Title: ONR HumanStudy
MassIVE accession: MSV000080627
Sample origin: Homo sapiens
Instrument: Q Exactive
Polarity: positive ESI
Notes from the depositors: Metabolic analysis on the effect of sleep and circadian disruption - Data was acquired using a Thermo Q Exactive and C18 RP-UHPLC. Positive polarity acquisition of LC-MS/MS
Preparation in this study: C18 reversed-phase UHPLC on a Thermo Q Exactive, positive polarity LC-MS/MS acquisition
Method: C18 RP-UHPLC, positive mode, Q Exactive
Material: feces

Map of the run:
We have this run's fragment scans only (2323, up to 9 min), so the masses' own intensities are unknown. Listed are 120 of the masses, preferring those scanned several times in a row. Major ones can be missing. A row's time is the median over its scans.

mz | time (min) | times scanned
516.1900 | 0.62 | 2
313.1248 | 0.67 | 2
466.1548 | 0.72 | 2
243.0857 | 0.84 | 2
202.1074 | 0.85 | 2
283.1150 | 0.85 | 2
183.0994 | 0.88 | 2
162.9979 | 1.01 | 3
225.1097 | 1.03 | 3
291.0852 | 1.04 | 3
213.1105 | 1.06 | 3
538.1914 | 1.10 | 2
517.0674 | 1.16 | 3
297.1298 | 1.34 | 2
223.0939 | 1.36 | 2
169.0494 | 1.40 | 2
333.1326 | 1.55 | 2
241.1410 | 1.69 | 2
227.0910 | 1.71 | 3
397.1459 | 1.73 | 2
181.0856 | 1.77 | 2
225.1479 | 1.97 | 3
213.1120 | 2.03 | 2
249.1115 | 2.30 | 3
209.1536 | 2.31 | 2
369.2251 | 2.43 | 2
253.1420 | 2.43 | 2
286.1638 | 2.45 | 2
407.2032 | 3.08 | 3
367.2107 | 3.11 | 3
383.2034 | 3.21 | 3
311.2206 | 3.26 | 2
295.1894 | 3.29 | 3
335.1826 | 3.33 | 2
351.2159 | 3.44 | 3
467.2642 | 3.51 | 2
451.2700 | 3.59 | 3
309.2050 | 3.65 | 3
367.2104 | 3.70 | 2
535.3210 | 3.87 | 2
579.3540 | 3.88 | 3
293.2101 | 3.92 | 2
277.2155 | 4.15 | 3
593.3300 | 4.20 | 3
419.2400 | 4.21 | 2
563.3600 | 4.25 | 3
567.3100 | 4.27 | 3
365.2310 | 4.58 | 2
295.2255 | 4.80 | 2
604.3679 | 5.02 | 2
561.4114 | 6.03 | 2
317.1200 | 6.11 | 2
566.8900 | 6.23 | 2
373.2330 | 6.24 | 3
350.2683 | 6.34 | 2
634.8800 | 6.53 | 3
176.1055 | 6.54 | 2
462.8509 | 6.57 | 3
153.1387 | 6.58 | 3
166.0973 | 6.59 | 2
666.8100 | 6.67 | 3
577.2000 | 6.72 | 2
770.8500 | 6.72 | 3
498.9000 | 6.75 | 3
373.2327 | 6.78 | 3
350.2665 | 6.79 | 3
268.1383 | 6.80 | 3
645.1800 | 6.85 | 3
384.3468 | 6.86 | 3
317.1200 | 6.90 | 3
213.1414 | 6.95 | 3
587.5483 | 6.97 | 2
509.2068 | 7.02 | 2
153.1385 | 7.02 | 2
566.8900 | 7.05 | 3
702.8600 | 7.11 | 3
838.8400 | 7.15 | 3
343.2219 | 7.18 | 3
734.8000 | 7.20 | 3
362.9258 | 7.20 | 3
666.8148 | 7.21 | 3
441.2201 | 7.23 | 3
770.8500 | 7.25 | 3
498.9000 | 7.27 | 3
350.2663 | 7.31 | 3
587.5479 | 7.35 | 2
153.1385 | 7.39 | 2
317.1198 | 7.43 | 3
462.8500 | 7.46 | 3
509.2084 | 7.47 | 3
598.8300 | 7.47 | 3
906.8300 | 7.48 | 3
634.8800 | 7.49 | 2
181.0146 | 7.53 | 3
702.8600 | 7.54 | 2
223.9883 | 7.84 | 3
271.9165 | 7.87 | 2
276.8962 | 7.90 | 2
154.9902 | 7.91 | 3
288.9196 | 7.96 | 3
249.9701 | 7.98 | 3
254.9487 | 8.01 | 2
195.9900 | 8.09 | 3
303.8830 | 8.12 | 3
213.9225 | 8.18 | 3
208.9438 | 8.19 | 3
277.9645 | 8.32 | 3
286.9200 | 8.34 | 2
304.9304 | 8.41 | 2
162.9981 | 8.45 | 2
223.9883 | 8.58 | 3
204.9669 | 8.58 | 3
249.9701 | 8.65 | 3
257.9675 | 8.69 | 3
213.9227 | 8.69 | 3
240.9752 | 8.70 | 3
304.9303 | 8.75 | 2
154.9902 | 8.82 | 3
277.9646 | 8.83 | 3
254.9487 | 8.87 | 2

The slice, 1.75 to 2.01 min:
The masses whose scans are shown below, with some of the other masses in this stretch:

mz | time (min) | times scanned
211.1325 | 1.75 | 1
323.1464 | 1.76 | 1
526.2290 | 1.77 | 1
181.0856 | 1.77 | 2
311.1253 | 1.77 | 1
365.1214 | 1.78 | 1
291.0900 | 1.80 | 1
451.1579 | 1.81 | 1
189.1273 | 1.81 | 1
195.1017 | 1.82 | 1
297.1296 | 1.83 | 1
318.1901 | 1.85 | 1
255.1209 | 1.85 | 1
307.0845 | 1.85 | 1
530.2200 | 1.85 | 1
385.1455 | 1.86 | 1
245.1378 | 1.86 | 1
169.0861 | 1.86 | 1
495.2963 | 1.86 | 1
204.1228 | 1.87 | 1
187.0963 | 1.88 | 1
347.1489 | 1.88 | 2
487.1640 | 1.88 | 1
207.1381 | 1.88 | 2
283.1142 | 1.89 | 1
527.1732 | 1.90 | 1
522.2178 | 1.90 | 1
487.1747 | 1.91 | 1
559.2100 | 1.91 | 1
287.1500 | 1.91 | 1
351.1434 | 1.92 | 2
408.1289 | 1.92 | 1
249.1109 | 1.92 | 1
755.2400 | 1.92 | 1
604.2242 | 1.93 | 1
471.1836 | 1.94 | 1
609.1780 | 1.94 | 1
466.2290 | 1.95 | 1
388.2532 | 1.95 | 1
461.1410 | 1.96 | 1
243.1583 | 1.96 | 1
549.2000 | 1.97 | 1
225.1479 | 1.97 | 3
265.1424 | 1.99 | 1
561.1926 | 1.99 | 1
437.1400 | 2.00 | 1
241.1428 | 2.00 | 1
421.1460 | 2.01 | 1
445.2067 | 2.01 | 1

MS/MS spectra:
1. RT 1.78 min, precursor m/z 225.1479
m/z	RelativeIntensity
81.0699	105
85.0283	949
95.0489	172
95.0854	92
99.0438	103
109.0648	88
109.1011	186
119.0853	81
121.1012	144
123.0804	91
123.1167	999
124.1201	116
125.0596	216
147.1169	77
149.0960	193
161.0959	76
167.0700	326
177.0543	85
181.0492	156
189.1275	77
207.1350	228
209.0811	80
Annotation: C13H21O3+; most likely C13H20O3 as [M+H]+. No structure assigned. Confidence 0.95.

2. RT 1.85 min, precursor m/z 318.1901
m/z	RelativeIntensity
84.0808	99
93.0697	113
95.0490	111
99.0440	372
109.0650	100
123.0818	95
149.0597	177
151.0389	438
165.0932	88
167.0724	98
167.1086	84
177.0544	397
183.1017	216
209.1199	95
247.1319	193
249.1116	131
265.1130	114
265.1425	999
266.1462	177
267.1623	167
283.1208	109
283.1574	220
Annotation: Probably not a sample metabolite as such: calcium adduct ion, CaC15H34O2S+. Confidence 0.53.

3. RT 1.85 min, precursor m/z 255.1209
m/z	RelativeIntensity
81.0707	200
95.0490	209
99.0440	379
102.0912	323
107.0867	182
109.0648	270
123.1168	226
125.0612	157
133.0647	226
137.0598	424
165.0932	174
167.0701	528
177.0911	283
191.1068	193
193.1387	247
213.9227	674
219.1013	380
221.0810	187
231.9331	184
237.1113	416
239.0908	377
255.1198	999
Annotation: Mass differences fit H2O to 237.1113, 2 H2O to 219.1013, CH2O2 + H2O to 191.1068, C6H10O4 to 109.0648. Small ions: 123.1168 C9H15+, 81.0707 C6H9+.

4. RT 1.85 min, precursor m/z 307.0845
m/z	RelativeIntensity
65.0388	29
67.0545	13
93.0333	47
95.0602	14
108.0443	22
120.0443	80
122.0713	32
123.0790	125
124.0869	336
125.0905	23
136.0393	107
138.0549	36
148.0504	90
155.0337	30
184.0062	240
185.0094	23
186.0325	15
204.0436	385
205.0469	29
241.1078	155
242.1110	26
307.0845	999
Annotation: Likely Cc1cc(C)nc(NS(=O)(=O)c2ccc(NC=O)cc2)n1 (C13H14N4O3S, [M+H]+). Confidence 0.73. Class: Benzene and substituted derivatives.
Ranked candidates for C13H14N4O3S [M+H]+:
  Cc1cc(C)nc(NS(=O)(=O)c2ccc(NC=O)cc2)n1: 0.73
  not listed: 0.27

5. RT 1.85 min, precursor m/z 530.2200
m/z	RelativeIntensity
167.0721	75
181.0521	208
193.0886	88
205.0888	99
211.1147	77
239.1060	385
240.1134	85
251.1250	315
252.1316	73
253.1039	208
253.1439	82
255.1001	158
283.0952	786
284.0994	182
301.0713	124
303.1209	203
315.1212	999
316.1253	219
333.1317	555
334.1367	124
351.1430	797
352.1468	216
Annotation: Best ion formula, uncertain: C24H36NO12+. Confidence 0.59.

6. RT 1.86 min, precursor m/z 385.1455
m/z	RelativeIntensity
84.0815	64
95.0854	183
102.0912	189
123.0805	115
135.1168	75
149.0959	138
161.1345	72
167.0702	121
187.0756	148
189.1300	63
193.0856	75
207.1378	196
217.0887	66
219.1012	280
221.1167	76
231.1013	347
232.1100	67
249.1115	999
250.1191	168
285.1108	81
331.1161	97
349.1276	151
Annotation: Best ion formula, uncertain: C18H25O9+. Another ion of the same compound would help confirm this. Confidence 0.53.

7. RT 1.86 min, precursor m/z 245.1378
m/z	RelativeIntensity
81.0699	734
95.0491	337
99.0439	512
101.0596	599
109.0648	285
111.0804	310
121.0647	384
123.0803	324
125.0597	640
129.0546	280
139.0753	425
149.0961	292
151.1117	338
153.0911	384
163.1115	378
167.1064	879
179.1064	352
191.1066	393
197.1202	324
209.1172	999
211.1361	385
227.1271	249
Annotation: Assigned ions: 209.1172 C12H17O3+, 167.1064 C10H15O2+, 81.0699 C6H9+. Ion formula C12H21O5+; adduct and structure open. Confidence 1.00.

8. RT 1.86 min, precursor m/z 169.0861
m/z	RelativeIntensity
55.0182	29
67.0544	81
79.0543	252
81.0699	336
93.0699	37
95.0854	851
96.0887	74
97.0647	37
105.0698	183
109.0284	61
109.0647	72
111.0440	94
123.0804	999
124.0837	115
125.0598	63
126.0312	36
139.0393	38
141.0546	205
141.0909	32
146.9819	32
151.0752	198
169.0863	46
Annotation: Ion formula C9H13O3+; adduct and structure open. Confidence 1.00.

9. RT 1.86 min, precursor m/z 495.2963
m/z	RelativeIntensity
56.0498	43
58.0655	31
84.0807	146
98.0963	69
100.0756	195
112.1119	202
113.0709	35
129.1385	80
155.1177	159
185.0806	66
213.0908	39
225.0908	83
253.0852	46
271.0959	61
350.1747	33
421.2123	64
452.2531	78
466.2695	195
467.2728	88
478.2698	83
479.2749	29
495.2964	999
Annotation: C28H39N4O4+; most likely C28H38N4O4 as [M+H]+. No structure assigned. Confidence 0.97. Class: Macrolactams.
Ranked candidates for C28H38N4O4 [M+H]+:
  O=C1CC2NCCCNCCCCN(CCCN1)C(=O)CCc1ccc(O)c(c1)Oc1ccc2cc1 (in silico): 0.18
  not listed: 0.82

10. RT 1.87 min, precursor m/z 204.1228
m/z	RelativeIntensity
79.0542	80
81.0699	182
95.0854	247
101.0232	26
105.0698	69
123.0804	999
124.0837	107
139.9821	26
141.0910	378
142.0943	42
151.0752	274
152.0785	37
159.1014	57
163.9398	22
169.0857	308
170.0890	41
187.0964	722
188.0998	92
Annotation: C9H18NO4+; most likely C9H14O4 as [M+NH4]+. No structure assigned. Confidence 0.97.

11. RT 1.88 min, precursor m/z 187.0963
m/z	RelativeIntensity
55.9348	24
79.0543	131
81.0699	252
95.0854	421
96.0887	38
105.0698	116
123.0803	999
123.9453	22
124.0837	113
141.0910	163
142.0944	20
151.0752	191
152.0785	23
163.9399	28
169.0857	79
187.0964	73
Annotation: Comes out with scan 10, and together they fit one molecule, C9H14O4, as [M+NH4]+ there and [M+H]+ here. The ion is then C9H15O4+.

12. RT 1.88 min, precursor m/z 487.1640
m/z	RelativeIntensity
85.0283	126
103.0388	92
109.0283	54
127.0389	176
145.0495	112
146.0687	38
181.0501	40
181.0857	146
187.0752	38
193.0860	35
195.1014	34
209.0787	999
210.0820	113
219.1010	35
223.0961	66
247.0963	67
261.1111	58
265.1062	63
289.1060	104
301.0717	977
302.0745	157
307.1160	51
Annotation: Small ions: 103.0388 C4H7O3+, 85.0283 C4H5O2+.

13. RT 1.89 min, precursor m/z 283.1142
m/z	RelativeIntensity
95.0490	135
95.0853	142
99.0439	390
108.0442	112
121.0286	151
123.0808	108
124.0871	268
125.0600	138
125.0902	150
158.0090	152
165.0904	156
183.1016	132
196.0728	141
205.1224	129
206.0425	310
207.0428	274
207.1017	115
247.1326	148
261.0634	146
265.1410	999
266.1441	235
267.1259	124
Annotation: No confident match or formula.

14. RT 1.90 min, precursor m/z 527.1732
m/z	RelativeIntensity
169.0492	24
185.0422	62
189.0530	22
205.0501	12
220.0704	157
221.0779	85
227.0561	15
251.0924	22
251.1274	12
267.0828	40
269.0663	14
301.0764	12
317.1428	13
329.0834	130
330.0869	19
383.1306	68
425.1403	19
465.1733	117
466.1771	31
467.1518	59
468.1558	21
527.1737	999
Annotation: Assigned ions: 465.1733 C21H30NaO10+, 221.0779 C10H14NaO4+, 185.0422 C6H10NaO5+, 169.0492 C8H9O4+. C22H32NaO13+; most likely C22H32O13 as [M+Na]+. No structure assigned. Confidence 0.97.
Ranked candidates for C22H32O13 [M+Na]+:
  COc1cc(CCO)cc(OC)c1OC1OC(COC(=O)CC(C)(O)CC(=O)O)C(O)C(O)C1O (in silico): 0.10
  COc1cc(CC(O)CO)ccc1OC1OC(COC(=O)CC(C)(O)CC(=O)O)C(O)C(O)C1O (in silico): 0.04
  not listed: 0.86

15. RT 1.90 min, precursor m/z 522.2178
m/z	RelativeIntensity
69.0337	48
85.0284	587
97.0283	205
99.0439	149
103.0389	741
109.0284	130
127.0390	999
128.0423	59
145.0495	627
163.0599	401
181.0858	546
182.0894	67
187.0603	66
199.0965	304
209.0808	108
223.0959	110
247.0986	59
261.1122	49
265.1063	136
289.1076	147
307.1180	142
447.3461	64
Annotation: Appears at about the same time as scan 14, and together they fit one molecule, C22H32O13, as [M+Na]+ there and [M+NH4]+ here. The ion is then C22H36NO13+.

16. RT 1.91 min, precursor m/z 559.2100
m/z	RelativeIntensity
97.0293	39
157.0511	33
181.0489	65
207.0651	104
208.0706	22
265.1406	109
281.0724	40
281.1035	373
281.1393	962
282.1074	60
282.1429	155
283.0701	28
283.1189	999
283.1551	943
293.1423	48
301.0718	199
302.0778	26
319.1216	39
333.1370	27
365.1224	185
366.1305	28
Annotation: Candidate ion formulas, none certain: C24H35N2O13+ 0.09.

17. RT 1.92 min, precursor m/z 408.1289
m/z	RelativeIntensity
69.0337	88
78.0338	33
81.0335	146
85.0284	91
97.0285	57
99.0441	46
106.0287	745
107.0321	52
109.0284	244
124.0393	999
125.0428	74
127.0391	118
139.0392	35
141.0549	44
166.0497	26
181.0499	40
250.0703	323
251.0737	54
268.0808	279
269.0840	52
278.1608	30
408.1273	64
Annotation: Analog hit: Poliothrysoside | O=C(OCC1OC(Oc2ccc(O)cc2CO)C(O)C(O)C1O)c1ccccc1 | [M+H]+ | delta +0.9952 | +N -CH. Likely C19H21NO9, observed as [M+H]+. Treat the relationship as a lead only.

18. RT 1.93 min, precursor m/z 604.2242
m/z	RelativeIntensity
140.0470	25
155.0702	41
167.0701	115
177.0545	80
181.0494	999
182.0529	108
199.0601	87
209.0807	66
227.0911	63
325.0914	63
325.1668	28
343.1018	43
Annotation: C26H38NO15+; most likely C26H34O15 as [M+NH4]+. No structure assigned. Confidence 1.00. Class: Tannins.
Ranked candidates for C26H34O15 [M+NH4]+:
  COc1cc(C(=O)OCC2OC(OC(CO)C(O)c3cc(OC)c(O)c(OC)c3)C(O)C(O)C2O)cc(OC)c1O: 0.45
  COc1cc(C(=O)OCC2OC(Oc3c(OC)cc(C(O)C(O)CO)cc3OC)C(O)C(O)C2O)cc(OC)c1O (in silico): 0.10
  not listed: 0.45

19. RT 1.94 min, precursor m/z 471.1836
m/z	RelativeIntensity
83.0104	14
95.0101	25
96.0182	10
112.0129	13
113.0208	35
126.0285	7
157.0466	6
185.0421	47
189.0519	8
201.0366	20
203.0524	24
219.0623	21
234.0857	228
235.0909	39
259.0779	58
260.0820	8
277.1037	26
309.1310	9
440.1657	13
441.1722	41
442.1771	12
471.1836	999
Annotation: C20H32NaO11+; most likely C20H32O11 as [M+Na]+. No structure assigned. Confidence 1.00. Class: Benzene and substituted derivatives.
Ranked candidates for C20H32O11 [M+Na]+:
  COc1cc(CCCO)cc(OC)c1OC(CO)COC1OC(CO)C(O)C(O)C1O (in silico): 0.19
  COc1cc(OC(CO)COC2OC(CO)C(O)C(O)C2O)c(OC)cc1CCCO: 0.13
  not listed: 0.68

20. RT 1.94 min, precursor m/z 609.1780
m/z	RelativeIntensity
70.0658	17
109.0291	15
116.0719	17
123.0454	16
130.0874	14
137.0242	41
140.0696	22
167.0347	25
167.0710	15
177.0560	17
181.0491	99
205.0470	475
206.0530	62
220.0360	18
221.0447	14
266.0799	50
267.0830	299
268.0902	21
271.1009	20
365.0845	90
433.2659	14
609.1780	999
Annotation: Appears at about the same time as scan 18, and together they fit one molecule, C26H34O15, as [M+NH4]+ there and [M+Na]+ here. That would make the ion C26H34NaO15+.
Ranked candidates for C26H34O15 [M+Na]+:
  COc1cc(C(=O)OCC2OC(OC(CO)C(O)c3cc(OC)c(O)c(OC)c3)C(O)C(O)C2O)cc(OC)c1O: 0.31
  COc1cc(C(=O)OCC2OC(Oc3c(OC)cc(C(O)C(O)CO)cc3OC)C(O)C(O)C2O)cc(OC)c1O (in silico): 0.11
  not listed: 0.58

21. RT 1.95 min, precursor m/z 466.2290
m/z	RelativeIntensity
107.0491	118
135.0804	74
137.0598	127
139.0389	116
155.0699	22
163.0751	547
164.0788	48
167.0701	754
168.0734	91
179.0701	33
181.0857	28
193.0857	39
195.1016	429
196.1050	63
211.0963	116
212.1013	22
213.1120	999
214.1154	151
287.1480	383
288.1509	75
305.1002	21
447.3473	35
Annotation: Comes out with scan 19, and together they fit one molecule, C20H32O11, as [M+Na]+ there and [M+NH4]+ here. The ion is then C20H36NO11+.
Ranked candidates for C20H32O11 [M+NH4]+:
  COc1cc(CCCO)cc(OC)c1OC(CO)COC1OC(CO)C(O)C(O)C1O (in silico): 0.14
  COc1cc(OC(CO)COC2OC(CO)C(O)C(O)C2O)c(OC)cc1CCCO: 0.06
  not listed: 0.80

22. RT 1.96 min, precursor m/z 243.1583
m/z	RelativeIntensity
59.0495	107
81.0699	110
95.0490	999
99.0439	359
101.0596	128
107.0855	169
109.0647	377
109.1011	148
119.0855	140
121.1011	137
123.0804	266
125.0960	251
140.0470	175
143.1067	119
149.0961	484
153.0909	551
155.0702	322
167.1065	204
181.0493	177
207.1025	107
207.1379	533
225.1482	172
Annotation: Fragment formulas: 207.1379 C13H19O2+, 153.0909 C9H13O2+, 95.0490 C6H7O+. C13H23O4+; most likely C13H22O4 as [M+H]+. No structure assigned. Confidence 0.92.

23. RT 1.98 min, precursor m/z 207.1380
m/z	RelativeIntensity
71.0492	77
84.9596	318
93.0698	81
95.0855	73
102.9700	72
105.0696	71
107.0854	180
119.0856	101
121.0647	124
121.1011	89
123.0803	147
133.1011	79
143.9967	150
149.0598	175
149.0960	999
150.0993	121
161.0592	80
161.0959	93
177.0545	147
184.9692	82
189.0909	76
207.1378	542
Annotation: Comes out with scan 22, and the two masses fit one molecule, C13H22O4, as [M+H]+ there and [M+H-2H2O]+ here. So this ion is probably C13H19O2+.

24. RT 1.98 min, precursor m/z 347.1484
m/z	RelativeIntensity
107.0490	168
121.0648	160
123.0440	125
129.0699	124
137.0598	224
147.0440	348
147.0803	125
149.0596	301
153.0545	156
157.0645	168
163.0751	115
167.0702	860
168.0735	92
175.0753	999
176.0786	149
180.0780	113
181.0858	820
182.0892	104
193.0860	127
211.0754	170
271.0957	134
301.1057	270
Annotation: C19H23O6+; most likely C19H22O6 as [M+H]+. No structure assigned. Confidence 0.99.

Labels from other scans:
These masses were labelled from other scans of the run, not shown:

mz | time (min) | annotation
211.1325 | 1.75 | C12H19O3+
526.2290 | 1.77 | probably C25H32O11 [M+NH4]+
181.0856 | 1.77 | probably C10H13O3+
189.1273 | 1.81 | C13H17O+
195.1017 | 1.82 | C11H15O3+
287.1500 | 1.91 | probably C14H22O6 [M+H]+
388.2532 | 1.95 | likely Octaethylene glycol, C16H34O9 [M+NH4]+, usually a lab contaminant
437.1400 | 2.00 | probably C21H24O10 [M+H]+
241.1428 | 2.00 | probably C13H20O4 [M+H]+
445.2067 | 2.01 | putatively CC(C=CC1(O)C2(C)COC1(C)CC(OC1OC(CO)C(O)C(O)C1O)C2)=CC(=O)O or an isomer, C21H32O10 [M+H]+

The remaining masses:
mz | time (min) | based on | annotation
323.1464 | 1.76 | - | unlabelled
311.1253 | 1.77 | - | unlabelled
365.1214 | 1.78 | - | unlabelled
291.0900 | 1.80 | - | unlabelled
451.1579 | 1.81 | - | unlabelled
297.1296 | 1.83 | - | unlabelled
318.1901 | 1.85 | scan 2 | probably a calcium adduct ion
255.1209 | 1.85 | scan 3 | unlabelled
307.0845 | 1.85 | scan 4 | likely Cc1cc(C)nc(NS(=O)(=O)c2ccc(NC=O)cc2)n1, C13H14N4O3S [M+H]+
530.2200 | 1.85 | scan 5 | tentatively C24H36NO12+
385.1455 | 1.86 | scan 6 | tentatively C18H25O9+
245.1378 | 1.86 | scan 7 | C12H21O5+
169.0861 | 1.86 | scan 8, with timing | probably [M+H-H2O]+ of the molecule that gives 204.1228 (C9H14O4)
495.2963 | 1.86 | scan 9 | probably C28H38N4O4 [M+H]+
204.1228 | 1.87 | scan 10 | probably C9H14O4 [M+NH4]+
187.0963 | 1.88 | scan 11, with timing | probably [M+H]+ of the molecule that gives 204.1228 (C9H14O4)
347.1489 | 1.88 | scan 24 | probably C19H22O6 [M+H]+
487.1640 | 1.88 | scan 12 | unlabelled
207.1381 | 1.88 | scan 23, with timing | probably [M+H-2H2O]+ of the molecule that gives 243.1583 (C13H22O4)
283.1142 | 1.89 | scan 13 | unlabelled
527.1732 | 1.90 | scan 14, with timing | probably [M+Na]+ of the molecule that gives 522.2178 (C22H32O13)
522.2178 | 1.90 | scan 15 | probably C22H32O13 [M+NH4]+
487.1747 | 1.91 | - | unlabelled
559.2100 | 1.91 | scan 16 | unlabelled
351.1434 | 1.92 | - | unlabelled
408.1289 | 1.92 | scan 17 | probably C19H21NO9 [M+H]+
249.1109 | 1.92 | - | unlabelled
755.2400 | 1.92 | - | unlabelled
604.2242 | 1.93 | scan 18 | probably C26H34O15 [M+NH4]+
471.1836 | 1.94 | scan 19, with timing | probably [M+Na]+ of the molecule that gives 466.2290 (C20H32O11)
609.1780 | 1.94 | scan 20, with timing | probably [M+Na]+ of the molecule that gives 604.2242 (C26H34O15)
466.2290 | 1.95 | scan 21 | probably C20H32O11 [M+NH4]+
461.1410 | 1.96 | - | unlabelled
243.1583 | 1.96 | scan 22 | probably C13H22O4 [M+H]+
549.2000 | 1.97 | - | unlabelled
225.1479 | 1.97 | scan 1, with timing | probably [M+H-H2O]+ of the molecule that gives 243.1583 (C13H22O4)
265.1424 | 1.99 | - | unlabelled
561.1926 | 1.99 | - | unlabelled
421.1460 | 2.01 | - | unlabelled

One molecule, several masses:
- At 1.87 min, 3 masses probably come from one molecule, C9H14O4: 204.1228 [M+NH4]+, 187.0963 [M+H]+ and 169.0861 [M+H-H2O]+.
- At 1.90 min, 2 masses probably come from one molecule, C22H32O13: 522.2178 [M+NH4]+ and 527.1732 [M+Na]+.
- At 1.93 min, 2 masses probably come from one molecule, C26H34O15: 604.2242 [M+NH4]+ and 609.1780 [M+Na]+.
- At 1.95 min, 2 masses probably come from one molecule, C20H32O11: 466.2290 [M+NH4]+ and 471.1836 [M+Na]+.
- At 1.96 min, 3 masses probably come from one molecule, C13H22O4: 243.1583 [M+H]+, 225.1479 [M+H-H2O]+ and 207.1381 [M+H-2H2O]+.